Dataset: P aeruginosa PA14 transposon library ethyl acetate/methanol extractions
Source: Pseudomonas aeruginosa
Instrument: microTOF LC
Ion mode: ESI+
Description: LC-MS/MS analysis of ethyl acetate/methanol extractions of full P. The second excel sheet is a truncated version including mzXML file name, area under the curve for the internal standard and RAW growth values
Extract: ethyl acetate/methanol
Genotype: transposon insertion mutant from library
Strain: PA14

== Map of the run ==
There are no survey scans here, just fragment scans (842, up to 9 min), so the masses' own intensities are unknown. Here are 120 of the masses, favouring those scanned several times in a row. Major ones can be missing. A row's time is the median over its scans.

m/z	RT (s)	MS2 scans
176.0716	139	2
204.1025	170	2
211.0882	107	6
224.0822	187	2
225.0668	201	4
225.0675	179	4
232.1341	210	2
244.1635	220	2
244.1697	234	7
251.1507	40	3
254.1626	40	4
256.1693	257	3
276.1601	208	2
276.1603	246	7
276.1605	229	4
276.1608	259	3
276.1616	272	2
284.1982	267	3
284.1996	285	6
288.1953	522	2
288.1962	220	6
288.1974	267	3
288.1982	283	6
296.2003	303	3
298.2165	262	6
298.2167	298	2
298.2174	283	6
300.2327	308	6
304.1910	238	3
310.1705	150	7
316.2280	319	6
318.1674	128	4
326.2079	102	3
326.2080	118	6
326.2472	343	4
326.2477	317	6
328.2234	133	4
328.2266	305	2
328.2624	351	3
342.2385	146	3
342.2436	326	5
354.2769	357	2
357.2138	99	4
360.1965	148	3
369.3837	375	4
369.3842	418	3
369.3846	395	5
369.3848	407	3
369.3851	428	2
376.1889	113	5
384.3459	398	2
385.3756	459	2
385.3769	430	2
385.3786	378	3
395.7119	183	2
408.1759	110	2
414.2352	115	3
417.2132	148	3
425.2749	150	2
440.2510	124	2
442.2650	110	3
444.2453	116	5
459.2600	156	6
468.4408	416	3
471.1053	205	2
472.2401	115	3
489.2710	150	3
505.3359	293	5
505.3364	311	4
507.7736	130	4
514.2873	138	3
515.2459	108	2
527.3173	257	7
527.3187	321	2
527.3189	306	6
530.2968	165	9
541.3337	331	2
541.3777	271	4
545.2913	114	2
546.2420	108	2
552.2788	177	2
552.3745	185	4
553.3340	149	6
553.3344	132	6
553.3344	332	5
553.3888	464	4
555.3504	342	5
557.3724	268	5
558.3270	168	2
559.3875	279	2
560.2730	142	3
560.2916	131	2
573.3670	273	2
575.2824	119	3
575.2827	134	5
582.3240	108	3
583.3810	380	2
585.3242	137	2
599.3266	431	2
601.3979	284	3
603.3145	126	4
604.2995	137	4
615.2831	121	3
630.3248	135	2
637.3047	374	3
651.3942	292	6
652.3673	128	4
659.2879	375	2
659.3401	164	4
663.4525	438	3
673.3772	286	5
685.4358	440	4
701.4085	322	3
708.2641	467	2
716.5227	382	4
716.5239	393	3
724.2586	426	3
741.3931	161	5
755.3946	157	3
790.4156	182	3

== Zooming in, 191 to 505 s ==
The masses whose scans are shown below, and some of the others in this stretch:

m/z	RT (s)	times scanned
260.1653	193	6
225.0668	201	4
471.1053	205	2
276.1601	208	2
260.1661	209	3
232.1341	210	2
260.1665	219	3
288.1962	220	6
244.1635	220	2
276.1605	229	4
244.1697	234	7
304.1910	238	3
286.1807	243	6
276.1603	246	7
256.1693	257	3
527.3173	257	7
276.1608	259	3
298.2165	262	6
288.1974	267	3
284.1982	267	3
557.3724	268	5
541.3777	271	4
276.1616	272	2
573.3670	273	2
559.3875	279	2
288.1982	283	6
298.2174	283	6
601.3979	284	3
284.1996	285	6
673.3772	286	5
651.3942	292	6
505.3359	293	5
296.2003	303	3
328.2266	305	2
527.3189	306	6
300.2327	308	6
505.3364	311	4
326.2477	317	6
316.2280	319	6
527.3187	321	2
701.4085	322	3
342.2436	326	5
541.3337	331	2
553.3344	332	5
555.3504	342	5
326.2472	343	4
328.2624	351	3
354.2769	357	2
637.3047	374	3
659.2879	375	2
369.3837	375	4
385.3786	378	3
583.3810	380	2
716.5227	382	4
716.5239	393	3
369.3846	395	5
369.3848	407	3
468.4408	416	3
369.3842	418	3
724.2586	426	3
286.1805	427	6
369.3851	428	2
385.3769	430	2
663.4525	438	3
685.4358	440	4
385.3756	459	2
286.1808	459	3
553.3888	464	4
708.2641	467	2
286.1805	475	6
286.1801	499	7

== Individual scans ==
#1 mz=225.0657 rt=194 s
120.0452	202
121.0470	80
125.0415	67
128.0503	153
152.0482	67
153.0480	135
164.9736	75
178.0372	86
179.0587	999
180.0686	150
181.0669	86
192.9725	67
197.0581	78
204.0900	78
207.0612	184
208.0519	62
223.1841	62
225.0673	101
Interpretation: Tentatively phenazine-1-carboxylic acid, O=C(O)c1cccc2nc3ccccc3nc12 (C13H8N2O2, [M+H]+). A better scan would help confirm this. Estimated probability 0.55.
Possible structures for C13H8N2O2 [M+H]+ (probability):
- phenazine-1-carboxylic acid, O=C(O)c1cccc2nc3ccccc3nc12 (55%)
- none of these (45%)
Peak assignments:
- m/z 225.0673 C13H9N2O2+ precursor
- m/z 179.0587 C12H7N2+ (CH2O2 lost)
- m/z 152.0482 C11H6N+ (C2H3NO2 lost)
- m/z 128.0503 C9H6N+ (C4H3NO2 lost)
- m/z 120.0452 C7H6NO+

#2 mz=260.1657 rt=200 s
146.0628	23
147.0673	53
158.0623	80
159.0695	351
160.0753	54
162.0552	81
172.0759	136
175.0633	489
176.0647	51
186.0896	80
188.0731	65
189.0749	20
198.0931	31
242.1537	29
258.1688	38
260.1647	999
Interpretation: Reads as calcium adduct ion (CaC15H26N+). Estimated probability 0.70.

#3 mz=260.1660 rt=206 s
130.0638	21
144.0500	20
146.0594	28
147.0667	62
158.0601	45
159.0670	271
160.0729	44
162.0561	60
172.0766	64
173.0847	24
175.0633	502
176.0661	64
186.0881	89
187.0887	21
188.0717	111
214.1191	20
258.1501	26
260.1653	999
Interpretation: Reads as calcium adduct ion (CaC15H26N+). Estimated probability 0.70.

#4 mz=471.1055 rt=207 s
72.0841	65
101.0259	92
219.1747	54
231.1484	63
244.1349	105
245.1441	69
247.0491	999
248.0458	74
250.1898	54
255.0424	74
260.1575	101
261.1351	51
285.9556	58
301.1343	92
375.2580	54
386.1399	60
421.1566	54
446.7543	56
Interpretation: This mass peaks at the same time as that of scan 1, and together they fit one molecule, C13H8N2O2, as [M+H]+ there and [2M+Na]+ here. The ion is then C26H16N4NaO4+.

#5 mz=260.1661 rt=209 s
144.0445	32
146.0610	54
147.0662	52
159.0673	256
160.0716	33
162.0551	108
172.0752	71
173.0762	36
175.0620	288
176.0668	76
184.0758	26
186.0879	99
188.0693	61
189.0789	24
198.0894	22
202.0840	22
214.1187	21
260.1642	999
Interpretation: Reads as calcium adduct ion (CaC15H26N+). Estimated probability 0.70.

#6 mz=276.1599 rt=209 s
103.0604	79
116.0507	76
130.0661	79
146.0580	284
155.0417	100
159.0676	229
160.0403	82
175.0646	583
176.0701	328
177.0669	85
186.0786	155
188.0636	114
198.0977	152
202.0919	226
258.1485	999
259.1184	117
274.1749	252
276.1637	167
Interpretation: Likely formula C16H21NO3 ([M+H]+, ion C16H22NO3+). Estimated probability 0.71.
Peak assignments:
- m/z 258.1485 C16H20NO2+ (H2O lost)
- m/z 176.0701 C10H10NO2+
- m/z 160.0403 C9H6NO2+
- m/z 130.0661 C9H8N+
- m/z 116.0507 C8H6N+

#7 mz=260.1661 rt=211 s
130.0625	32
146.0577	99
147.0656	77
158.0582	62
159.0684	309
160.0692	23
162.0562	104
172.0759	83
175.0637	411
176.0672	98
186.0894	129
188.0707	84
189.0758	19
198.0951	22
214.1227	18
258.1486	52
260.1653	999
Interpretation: Reads as calcium adduct ion (CaC15H26N+). Estimated probability 0.70.

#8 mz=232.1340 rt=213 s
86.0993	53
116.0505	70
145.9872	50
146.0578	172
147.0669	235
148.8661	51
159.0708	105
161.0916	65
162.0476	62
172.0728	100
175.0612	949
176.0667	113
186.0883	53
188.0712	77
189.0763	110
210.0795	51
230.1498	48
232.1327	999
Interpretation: Likely formula C14H17NO2 ([M+H]+, ion C14H18NO2+). Estimated probability 0.90. Class: Quinolines and derivatives. A better scan would help confirm this.
Peak assignments:
- m/z 232.1327 C14H18NO2+ precursor
- m/z 188.0712 C11H10NO2+ (C3H8 lost)
- m/z 116.0505 C8H6N+

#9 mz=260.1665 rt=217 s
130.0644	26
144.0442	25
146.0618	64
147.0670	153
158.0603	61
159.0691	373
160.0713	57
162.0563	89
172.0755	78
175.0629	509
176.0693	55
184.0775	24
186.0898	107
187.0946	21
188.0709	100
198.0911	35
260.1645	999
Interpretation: Reads as calcium adduct ion (CaC15H26N+). Estimated probability 0.70.

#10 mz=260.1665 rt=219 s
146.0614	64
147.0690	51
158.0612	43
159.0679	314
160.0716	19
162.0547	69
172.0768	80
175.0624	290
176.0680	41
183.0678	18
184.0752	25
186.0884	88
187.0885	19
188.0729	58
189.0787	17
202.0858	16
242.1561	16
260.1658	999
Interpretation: Reads as calcium adduct ion (CaC15H26N+). Estimated probability 0.70.

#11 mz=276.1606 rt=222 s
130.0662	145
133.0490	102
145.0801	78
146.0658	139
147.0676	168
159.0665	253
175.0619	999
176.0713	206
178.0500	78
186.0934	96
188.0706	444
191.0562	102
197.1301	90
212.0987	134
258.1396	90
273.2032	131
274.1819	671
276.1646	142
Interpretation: Likely formula C16H21NO3 ([M+H]+, ion C16H22NO3+). Estimated probability 0.80. Class: Quinolines and derivatives. A better scan would help confirm this.
Possible structures (probability):
- 2-heptyl-1,3-dihydroxyquinolin-4-one, CCCCCCCc1c(O)c(=O)c2ccccc2n1O as [M+H]+ (11%)
- 1-hydroxy-2-(7-hydroxyheptyl)quinolin-1-ium-4-ol, OCCCCCCCc1cc(O)c2ccccc2[n+]1O as [M+H]+ (9%)
- 3-hydroxy-2-(7-hydroxyheptyl)-1H-quinolin-4-one, OCCCCCCCc1nc2ccccc2c(O)c1O as [M+H]+ (in silico) (9%)
- none of these (71%)
Peak assignments:
- m/z 188.0706 C11H10NO2+ (C5H12O lost)
- m/z 186.0934 C12H12NO+ (C4H10O2 lost)
- m/z 178.0500 C9H8NO3+ (C7H14 lost)
- m/z 176.0713 C10H10NO2+
- m/z 130.0662 C9H8N+

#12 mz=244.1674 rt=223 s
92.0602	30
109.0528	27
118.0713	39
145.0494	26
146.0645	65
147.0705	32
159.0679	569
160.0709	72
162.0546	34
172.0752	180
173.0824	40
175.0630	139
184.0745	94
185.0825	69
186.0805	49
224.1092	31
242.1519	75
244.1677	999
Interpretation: Likely HHQ, CCCCCCCc1cc(=O)c2ccccc2[nH]1 (C16H21NO, [M+H]+). Estimated probability 0.83. Class: Quinolines and derivatives.
Possible structures for C16H21NO [M+H]+ (probability):
- HHQ, CCCCCCCc1cc(=O)c2ccccc2[nH]1 (83%)
- none of these (17%)
Peak assignments:
- m/z 244.1677 C16H22NO+ precursor
- m/z 172.0752 C11H10NO+ (piece *CCc1cc(=O)c2ccccc2[nH]1)

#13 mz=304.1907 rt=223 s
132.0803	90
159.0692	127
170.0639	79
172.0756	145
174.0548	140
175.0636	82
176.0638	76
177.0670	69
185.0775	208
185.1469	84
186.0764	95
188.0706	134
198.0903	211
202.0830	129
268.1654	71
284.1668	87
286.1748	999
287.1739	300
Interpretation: Ion formula C18H26NO3+; adduct and structure open. A better scan would help confirm this. Some main peaks are unassigned, so the spectrum may be mixed.

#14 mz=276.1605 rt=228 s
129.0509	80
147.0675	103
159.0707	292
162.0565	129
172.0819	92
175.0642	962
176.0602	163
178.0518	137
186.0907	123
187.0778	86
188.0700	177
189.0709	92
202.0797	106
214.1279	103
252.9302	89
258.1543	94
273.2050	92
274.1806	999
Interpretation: Ion formula C16H22NO3+; adduct and structure open. Estimated probability 0.99. Class: Quinolines and derivatives.
Peak assignments:
- m/z 188.0700 C11H10NO2+ (C5H12O lost)
- m/z 186.0907 C12H12NO+ (C4H10O2 lost)
- m/z 178.0518 C9H8NO3+ (C7H14 lost)
- m/z 162.0565 C9H8NO2+

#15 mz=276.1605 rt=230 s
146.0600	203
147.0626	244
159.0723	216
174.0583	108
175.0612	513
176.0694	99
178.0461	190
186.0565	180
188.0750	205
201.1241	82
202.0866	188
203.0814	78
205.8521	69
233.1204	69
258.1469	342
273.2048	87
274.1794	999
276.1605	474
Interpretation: Likely formula C16H21NO3 ([M+H]+, ion C16H22NO3+). Some main peaks are unassigned, so the spectrum may be mixed.

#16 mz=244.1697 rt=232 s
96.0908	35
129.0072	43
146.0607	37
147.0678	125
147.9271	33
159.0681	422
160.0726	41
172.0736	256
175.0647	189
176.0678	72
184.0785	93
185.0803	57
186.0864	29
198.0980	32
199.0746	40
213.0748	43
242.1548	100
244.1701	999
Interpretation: Likely formula C16H21NO ([M+H]+, ion C16H22NO+).

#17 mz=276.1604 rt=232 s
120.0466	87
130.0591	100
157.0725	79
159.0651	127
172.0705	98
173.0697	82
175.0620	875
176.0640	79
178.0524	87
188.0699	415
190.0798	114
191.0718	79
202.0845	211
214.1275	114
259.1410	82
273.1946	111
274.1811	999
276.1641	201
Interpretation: Ion formula C16H22NO3+; adduct and structure open. Estimated probability 0.99. Class: Quinolines and derivatives.
Peak assignments:
- m/z 202.0845 C12H12NO2+ (C4H10O lost)
- m/z 191.0718 C11H11O3+ (C5H11N lost)
- m/z 188.0699 C11H10NO2+ (C5H12O lost)

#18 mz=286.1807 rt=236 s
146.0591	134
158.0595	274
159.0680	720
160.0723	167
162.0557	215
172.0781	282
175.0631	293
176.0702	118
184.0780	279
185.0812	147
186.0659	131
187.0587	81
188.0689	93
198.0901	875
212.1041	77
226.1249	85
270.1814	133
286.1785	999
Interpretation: Likely formula C18H23NO2 ([M+H]+, ion C18H24NO2+). A better scan would help confirm this. Estimated probability 0.71.
Possible structures for C18H23NO2 [M+H]+ (probability):
- CCCCCC=CCc1c(C)c(O)c2ccccc2[n+]1[O-] (32%)
- 1-hydroxy-2-(non-1-en-1-yl)quinolin-4-one, CCCCCCCC=Cc1cc(=O)c2ccccc2n1O (3%)
- 1-hydroxy-2-[(E)-non-2-enyl]quinolin-4-one, CCCCCCC=CCc1cc(=O)c2ccccc2n1O (3%)
- none of these (62%)
Peak assignments:
- m/z 286.1785 C18H24NO2+ precursor
- m/z 226.1249 C15H16NO+ (C3H8O lost)
- m/z 198.0901 C13H12NO+ (C5H12O lost)
- m/z 188.0689 C11H10NO2+ (C7H14 lost)
- m/z 176.0702 C10H10NO2+
- m/z 162.0557 C9H8NO2+
- m/z 158.0595 C10H8NO+
- m/z 146.0591 C9H8NO+

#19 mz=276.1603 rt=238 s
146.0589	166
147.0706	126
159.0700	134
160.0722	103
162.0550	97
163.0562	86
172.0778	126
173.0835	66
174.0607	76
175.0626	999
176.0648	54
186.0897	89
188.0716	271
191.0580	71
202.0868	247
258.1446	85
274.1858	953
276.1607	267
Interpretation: Likely formula C16H21NO3 ([M+H]+, ion C16H22NO3+). Estimated probability 0.77. Class: Quinolines and derivatives. A better scan would help confirm this.
Possible structures (probability):
- 2-heptyl-1,3-dihydroxyquinolin-4-one, CCCCCCCc1c(O)c(=O)c2ccccc2n1O as [M+H]+ (11%)
- 1-hydroxy-2-(7-hydroxyheptyl)quinolin-1-ium-4-ol, OCCCCCCCc1cc(O)c2ccccc2[n+]1O as [M+H]+ (9%)
- 3-hydroxy-2-(7-hydroxyheptyl)-1H-quinolin-4-one, OCCCCCCCc1nc2ccccc2c(O)c1O as [M+H]+ (in silico) (9%)
- none of these (71%)
Peak assignments:
- m/z 276.1607 C16H22NO3+ precursor
- m/z 202.0868 C12H12NO2+ (C4H10O lost)
- m/z 188.0716 C11H10NO2+ (C5H12O lost)
- m/z 186.0897 C12H12NO+ (C4H10O2 lost)
- m/z 162.0550 C9H8NO2+
- m/z 146.0589 C9H8NO+

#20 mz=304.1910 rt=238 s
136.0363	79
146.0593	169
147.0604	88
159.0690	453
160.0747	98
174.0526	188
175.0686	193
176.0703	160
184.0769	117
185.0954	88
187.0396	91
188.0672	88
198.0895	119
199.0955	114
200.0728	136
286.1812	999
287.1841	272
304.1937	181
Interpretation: Ion formula probably C18H26NO3+. Estimated probability 0.82.
Peak assignments:
- m/z 304.1937 C18H26NO3+ precursor
- m/z 286.1812 C18H24NO2+ (H2O lost)
- m/z 185.0954 C13H13O+
- m/z 176.0703 C10H10NO2+
- m/z 146.0593 C9H8NO+

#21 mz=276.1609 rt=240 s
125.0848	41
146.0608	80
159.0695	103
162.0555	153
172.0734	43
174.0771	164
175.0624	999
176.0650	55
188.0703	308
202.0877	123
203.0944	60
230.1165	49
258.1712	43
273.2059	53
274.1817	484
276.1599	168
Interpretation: Likely formula C16H21NO3 ([M+H]+, ion C16H22NO3+). Estimated probability 0.83. Class: Quinolines and derivatives. A better scan would help confirm this.
Possible structures (probability):
- 2-heptyl-1,3-dihydroxyquinolin-4-one, CCCCCCCc1c(O)c(=O)c2ccccc2n1O as [M+H]+ (13%)
- 1-hydroxy-2-(7-hydroxyheptyl)quinolin-1-ium-4-ol, OCCCCCCCc1cc(O)c2ccccc2[n+]1O as [M+H]+ (10%)
- 3-hydroxy-2-(7-hydroxyheptyl)-1H-quinolin-4-one, OCCCCCCCc1nc2ccccc2c(O)c1O as [M+H]+ (in silico) (9%)
- none of these (68%)
Peak assignments:
- m/z 276.1599 C16H22NO3+ precursor
- m/z 230.1165 C14H16NO2+ (C2H6O lost)
- m/z 202.0877 C12H12NO2+ (C4H10O lost)
- m/z 188.0703 C11H10NO2+ (C5H12O lost)
- m/z 162.0555 C9H8NO2+
- m/z 146.0608 C9H8NO+

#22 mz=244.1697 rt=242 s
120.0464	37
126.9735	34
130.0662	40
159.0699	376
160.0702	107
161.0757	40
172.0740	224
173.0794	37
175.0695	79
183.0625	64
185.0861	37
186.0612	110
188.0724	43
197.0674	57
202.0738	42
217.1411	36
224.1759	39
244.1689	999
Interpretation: Likely HHQ, CCCCCCCc1cc(=O)c2ccccc2[nH]1 (C16H21NO, [M+H]+).

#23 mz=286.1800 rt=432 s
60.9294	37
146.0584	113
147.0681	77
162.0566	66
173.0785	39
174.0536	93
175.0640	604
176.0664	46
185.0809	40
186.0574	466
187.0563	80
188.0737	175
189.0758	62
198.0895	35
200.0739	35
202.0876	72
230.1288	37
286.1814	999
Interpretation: Likely formula C18H23NO2 ([M+H]+, ion C18H24NO2+). Estimated probability 0.93. Class: Quinolines and derivatives.
Peak assignments:
- m/z 202.0876 C12H12NO2+ (C6H12 lost)
- m/z 198.0895 C13H12NO+ (C5H12O lost)
- m/z 174.0536 C10H8NO2+
- m/z 162.0566 C9H8NO2+
- m/z 146.0584 C9H8NO+

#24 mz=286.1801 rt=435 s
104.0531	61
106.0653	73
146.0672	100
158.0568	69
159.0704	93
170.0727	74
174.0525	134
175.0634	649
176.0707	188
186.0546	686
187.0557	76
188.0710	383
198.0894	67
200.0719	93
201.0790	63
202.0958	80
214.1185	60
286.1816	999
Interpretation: Ion formula C18H24NO2+; adduct and structure open. Estimated probability 0.91.
Possible structures for C18H23NO2 [M+H]+ (probability):
- 1-hydroxy-2-(non-1-en-1-yl)quinolin-4-one, CCCCCCCC=Cc1cc(=O)c2ccccc2n1O (14%)
- none of these (86%)
Peak assignments:
- m/z 286.1816 C18H24NO2+ precursor
- m/z 200.0719 C12H10NO2+ (C6H14 lost)
- m/z 198.0894 C13H12NO+ (C5H12O lost)
- m/z 188.0710 C11H10NO2+ (C7H14 lost)
- m/z 186.0546 C11H8NO2+
- m/z 176.0707 C10H10NO2+
- m/z 106.0653 C7H8N+

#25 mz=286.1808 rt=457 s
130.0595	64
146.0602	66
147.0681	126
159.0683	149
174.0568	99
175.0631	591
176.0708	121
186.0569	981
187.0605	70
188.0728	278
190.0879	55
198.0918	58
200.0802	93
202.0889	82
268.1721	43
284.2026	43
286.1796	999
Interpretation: Likely formula C18H23NO2 ([M+H]+, ion C18H24NO2+). Estimated probability 0.93. Class: Quinolines and derivatives.
Peak assignments:
- m/z 286.1796 C18H24NO2+ precursor
- m/z 268.1721 C18H22NO+ (H2O lost)
- m/z 198.0918 C13H12NO+ (C5H12O lost)
- m/z 190.0879 C11H12NO2+ (C7H12 lost)
- m/z 186.0569 C11H8NO2+
- m/z 176.0708 C10H10NO2+
- m/z 174.0568 C10H8NO2+
- m/z 146.0602 C9H8NO+

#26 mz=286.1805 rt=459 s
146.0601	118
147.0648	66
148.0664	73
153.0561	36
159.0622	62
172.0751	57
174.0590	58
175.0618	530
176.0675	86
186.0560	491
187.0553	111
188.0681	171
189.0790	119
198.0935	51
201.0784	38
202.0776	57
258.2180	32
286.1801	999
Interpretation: Likely formula C18H23NO2 ([M+H]+, ion C18H24NO2+). Estimated probability 0.95. Class: Quinolines and derivatives.
Peak assignments:
- m/z 286.1801 C18H24NO2+ precursor
- m/z 198.0935 C13H12NO+ (C5H12O lost)
- m/z 186.0560 C11H8NO2+
- m/z 172.0751 C11H10NO+
- m/z 146.0601 C9H8NO+

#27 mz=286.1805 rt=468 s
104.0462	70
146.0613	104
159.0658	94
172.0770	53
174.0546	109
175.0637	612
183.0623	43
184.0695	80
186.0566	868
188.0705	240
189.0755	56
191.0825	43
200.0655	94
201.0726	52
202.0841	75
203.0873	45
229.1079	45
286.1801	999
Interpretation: Likely formula C18H23NO2 ([M+H]+, ion C18H24NO2+). Estimated probability 0.93. Class: Quinolines and derivatives.
Peak assignments:
- m/z 286.1801 C18H24NO2+ precursor
- m/z 202.0841 C12H12NO2+ (C6H12 lost)
- m/z 188.0705 C11H10NO2+ (C7H14 lost)
- m/z 186.0566 C11H8NO2+
- m/z 174.0546 C10H8NO2+
- m/z 172.0770 C11H10NO+
- m/z 146.0613 C9H8NO+

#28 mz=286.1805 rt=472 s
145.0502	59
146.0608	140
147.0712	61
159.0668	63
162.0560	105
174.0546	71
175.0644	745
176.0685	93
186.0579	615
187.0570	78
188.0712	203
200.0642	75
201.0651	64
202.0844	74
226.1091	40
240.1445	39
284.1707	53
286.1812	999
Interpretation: Likely formula C18H23NO2 ([M+H]+, ion C18H24NO2+). Estimated probability 0.92. Class: Quinolines and derivatives.
Peak assignments:
- m/z 286.1812 C18H24NO2+ precursor
- m/z 202.0844 C12H12NO2+ (C6H12 lost)
- m/z 188.0712 C11H10NO2+ (C7H14 lost)
- m/z 174.0546 C10H8NO2+
- m/z 162.0560 C9H8NO2+
- m/z 146.0608 C9H8NO+

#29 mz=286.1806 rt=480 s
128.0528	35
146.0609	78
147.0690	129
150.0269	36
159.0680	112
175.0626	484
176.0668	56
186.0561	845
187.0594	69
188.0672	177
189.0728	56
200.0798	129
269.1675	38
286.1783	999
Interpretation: Likely formula C18H23NO2 ([M+H]+, ion C18H24NO2+). Estimated probability 0.92. Class: Quinolines and derivatives.
Peak assignments:
- m/z 286.1783 C18H24NO2+ precursor
- m/z 186.0561 C11H8NO2+
- m/z 146.0609 C9H8NO+

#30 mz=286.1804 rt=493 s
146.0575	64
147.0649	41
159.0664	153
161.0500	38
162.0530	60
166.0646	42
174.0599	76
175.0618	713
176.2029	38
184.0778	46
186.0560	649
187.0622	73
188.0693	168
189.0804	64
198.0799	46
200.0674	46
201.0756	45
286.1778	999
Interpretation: Likely formula C18H23NO2 ([M+H]+, ion C18H24NO2+). Estimated probability 0.94. Class: Quinolines and derivatives.
Peak assignments:
- m/z 286.1778 C18H24NO2+ precursor
- m/z 188.0693 C11H10NO2+ (C7H14 lost)
- m/z 186.0560 C11H8NO2+
- m/z 184.0778 C12H10NO+
- m/z 162.0530 C9H8NO2+

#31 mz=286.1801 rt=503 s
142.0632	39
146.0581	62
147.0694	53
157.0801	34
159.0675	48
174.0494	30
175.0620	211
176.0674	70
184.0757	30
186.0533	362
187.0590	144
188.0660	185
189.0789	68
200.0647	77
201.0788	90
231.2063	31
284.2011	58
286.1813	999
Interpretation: Likely formula C18H23NO2 ([M+H]+, ion C18H24NO2+). Estimated probability 0.92. Class: Quinolines and derivatives.
Possible structures for C18H23NO2 [M+H]+ (probability):
- 1-hydroxy-2-(non-1-en-1-yl)quinolin-4-one, CCCCCCCC=Cc1cc(=O)c2ccccc2n1O (31%)
- CCCCCCCC=Cc1[nH]c2ccccc2c(=O)c1O (in silico) (12%)
- none of these (57%)
Peak assignments:
- m/z 286.1813 C18H24NO2+ precursor
- m/z 186.0533 C11H8NO2+
- m/z 184.0757 C12H10NO+
- m/z 146.0581 C9H8NO+
- m/z 142.0632 C10H8N+

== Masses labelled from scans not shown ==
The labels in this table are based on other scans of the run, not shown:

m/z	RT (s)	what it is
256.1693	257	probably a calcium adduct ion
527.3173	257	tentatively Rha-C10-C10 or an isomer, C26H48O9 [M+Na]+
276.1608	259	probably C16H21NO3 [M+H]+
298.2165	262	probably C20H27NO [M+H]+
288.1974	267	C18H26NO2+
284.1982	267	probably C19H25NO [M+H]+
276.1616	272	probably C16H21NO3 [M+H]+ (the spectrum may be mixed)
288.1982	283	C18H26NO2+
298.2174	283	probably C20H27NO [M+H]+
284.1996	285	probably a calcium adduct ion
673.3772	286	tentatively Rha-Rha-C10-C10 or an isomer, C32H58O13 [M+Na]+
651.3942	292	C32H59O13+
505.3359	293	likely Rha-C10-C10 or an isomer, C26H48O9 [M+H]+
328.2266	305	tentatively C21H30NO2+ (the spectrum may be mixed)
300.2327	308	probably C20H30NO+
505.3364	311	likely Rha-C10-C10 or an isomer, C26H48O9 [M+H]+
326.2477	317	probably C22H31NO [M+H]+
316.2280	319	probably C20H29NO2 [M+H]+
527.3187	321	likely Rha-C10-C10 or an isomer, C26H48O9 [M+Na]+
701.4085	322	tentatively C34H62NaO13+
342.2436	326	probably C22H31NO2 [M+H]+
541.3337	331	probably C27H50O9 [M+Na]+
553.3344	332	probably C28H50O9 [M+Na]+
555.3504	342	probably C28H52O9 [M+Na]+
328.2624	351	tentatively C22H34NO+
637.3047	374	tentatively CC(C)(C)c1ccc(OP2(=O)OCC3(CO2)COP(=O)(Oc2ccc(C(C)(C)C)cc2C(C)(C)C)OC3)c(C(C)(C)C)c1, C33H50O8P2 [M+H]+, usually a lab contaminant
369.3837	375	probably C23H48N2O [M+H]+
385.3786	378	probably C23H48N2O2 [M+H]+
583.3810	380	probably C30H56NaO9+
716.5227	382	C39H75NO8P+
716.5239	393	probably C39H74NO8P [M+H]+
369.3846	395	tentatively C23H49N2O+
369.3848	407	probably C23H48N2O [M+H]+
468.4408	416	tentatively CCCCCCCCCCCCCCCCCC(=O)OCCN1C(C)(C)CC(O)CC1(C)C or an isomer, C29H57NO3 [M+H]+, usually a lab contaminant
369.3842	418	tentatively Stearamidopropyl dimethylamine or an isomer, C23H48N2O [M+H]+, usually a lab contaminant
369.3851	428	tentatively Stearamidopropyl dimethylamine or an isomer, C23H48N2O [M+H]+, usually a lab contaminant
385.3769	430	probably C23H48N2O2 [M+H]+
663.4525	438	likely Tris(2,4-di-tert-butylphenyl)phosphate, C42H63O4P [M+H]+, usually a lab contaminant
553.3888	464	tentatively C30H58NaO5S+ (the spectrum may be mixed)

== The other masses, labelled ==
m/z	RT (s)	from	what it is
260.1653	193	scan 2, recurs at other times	probably a calcium adduct ion (perhaps background, or a peak's tail)
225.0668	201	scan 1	tentatively phenazine-1-carboxylic acid, C13H8N2O2 [M+H]+
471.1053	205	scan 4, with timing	probably [2M+Na]+ of the molecule that gives 225.0668 (tentatively phenazine-1-carboxylic acid)
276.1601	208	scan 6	probably C16H21NO3 [M+H]+
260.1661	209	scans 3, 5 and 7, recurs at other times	probably a calcium adduct ion (perhaps background, or a peak's tail)
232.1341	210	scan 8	probably C14H17NO2 [M+H]+
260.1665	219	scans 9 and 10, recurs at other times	probably a calcium adduct ion (perhaps background, or a peak's tail)
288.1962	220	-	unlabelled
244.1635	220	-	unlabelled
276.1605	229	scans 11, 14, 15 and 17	probably C16H21NO3 [M+H]+
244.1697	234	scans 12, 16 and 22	likely HHQ, C16H21NO [M+H]+
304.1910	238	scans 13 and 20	probably C18H26NO3+ (the spectrum may be mixed)
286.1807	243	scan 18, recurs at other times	probably C18H23NO2 [M+H]+ (perhaps background, or a peak's tail)
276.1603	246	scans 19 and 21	probably C16H21NO3 [M+H]+
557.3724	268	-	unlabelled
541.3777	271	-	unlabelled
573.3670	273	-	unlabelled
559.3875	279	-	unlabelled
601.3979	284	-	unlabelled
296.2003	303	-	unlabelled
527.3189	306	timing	probably [M+Na]+ of the molecule that gives 505.3364 (likely Rha-C10-C10 or an isomer)
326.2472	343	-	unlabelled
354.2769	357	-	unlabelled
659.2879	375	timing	probably [M+Na]+ of the molecule that gives 637.3047 (C33H50O8P2), usually a lab contaminant
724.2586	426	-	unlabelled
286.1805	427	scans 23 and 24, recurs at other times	probably C18H23NO2 [M+H]+ (perhaps background, or a peak's tail)
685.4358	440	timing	probably [M+Na]+ of the molecule that gives 663.4525 (likely Tris(2,4-di-tert-butylphenyl)phosphate), usually a lab contaminant
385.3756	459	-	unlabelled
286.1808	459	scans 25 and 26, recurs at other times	probably C18H23NO2 [M+H]+ (perhaps background, or a peak's tail)
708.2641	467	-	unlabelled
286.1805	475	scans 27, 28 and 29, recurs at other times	probably C18H23NO2 [M+H]+ (perhaps background, or a peak's tail)
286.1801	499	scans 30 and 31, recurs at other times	probably C18H23NO2 [M+H]+ (perhaps background, or a peak's tail)

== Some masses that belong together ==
- At 201 s, 2 masses probably come from one molecule, tentatively phenazine-1-carboxylic acid (C13H8N2O2): 225.0668 [M+H]+ and 471.1053 [2M+Na]+.
- At 311 s, 2 masses probably come from one molecule, likely Rha-C10-C10 or an isomer (C26H48O9): 505.3364 [M+H]+ and 527.3189 [M+Na]+.
- At 374 s, 2 masses probably come from one molecule, tentatively CC(C)(C)c1ccc(OP2(=O)OCC3(CO2)COP(=O)(Oc2ccc(C(C)(C)C)cc2C(C)(C)C)OC3)c(C(C)(C)C)c1 (C33H50O8P2), usually a lab contaminant: 637.3047 [M+H]+ and 659.2879 [M+Na]+.
- At 438 s, 2 masses probably come from one molecule, likely Tris(2,4-di-tert-butylphenyl)phosphate (C42H63O4P), usually a lab contaminant: 663.4525 [M+H]+ and 685.4358 [M+Na]+.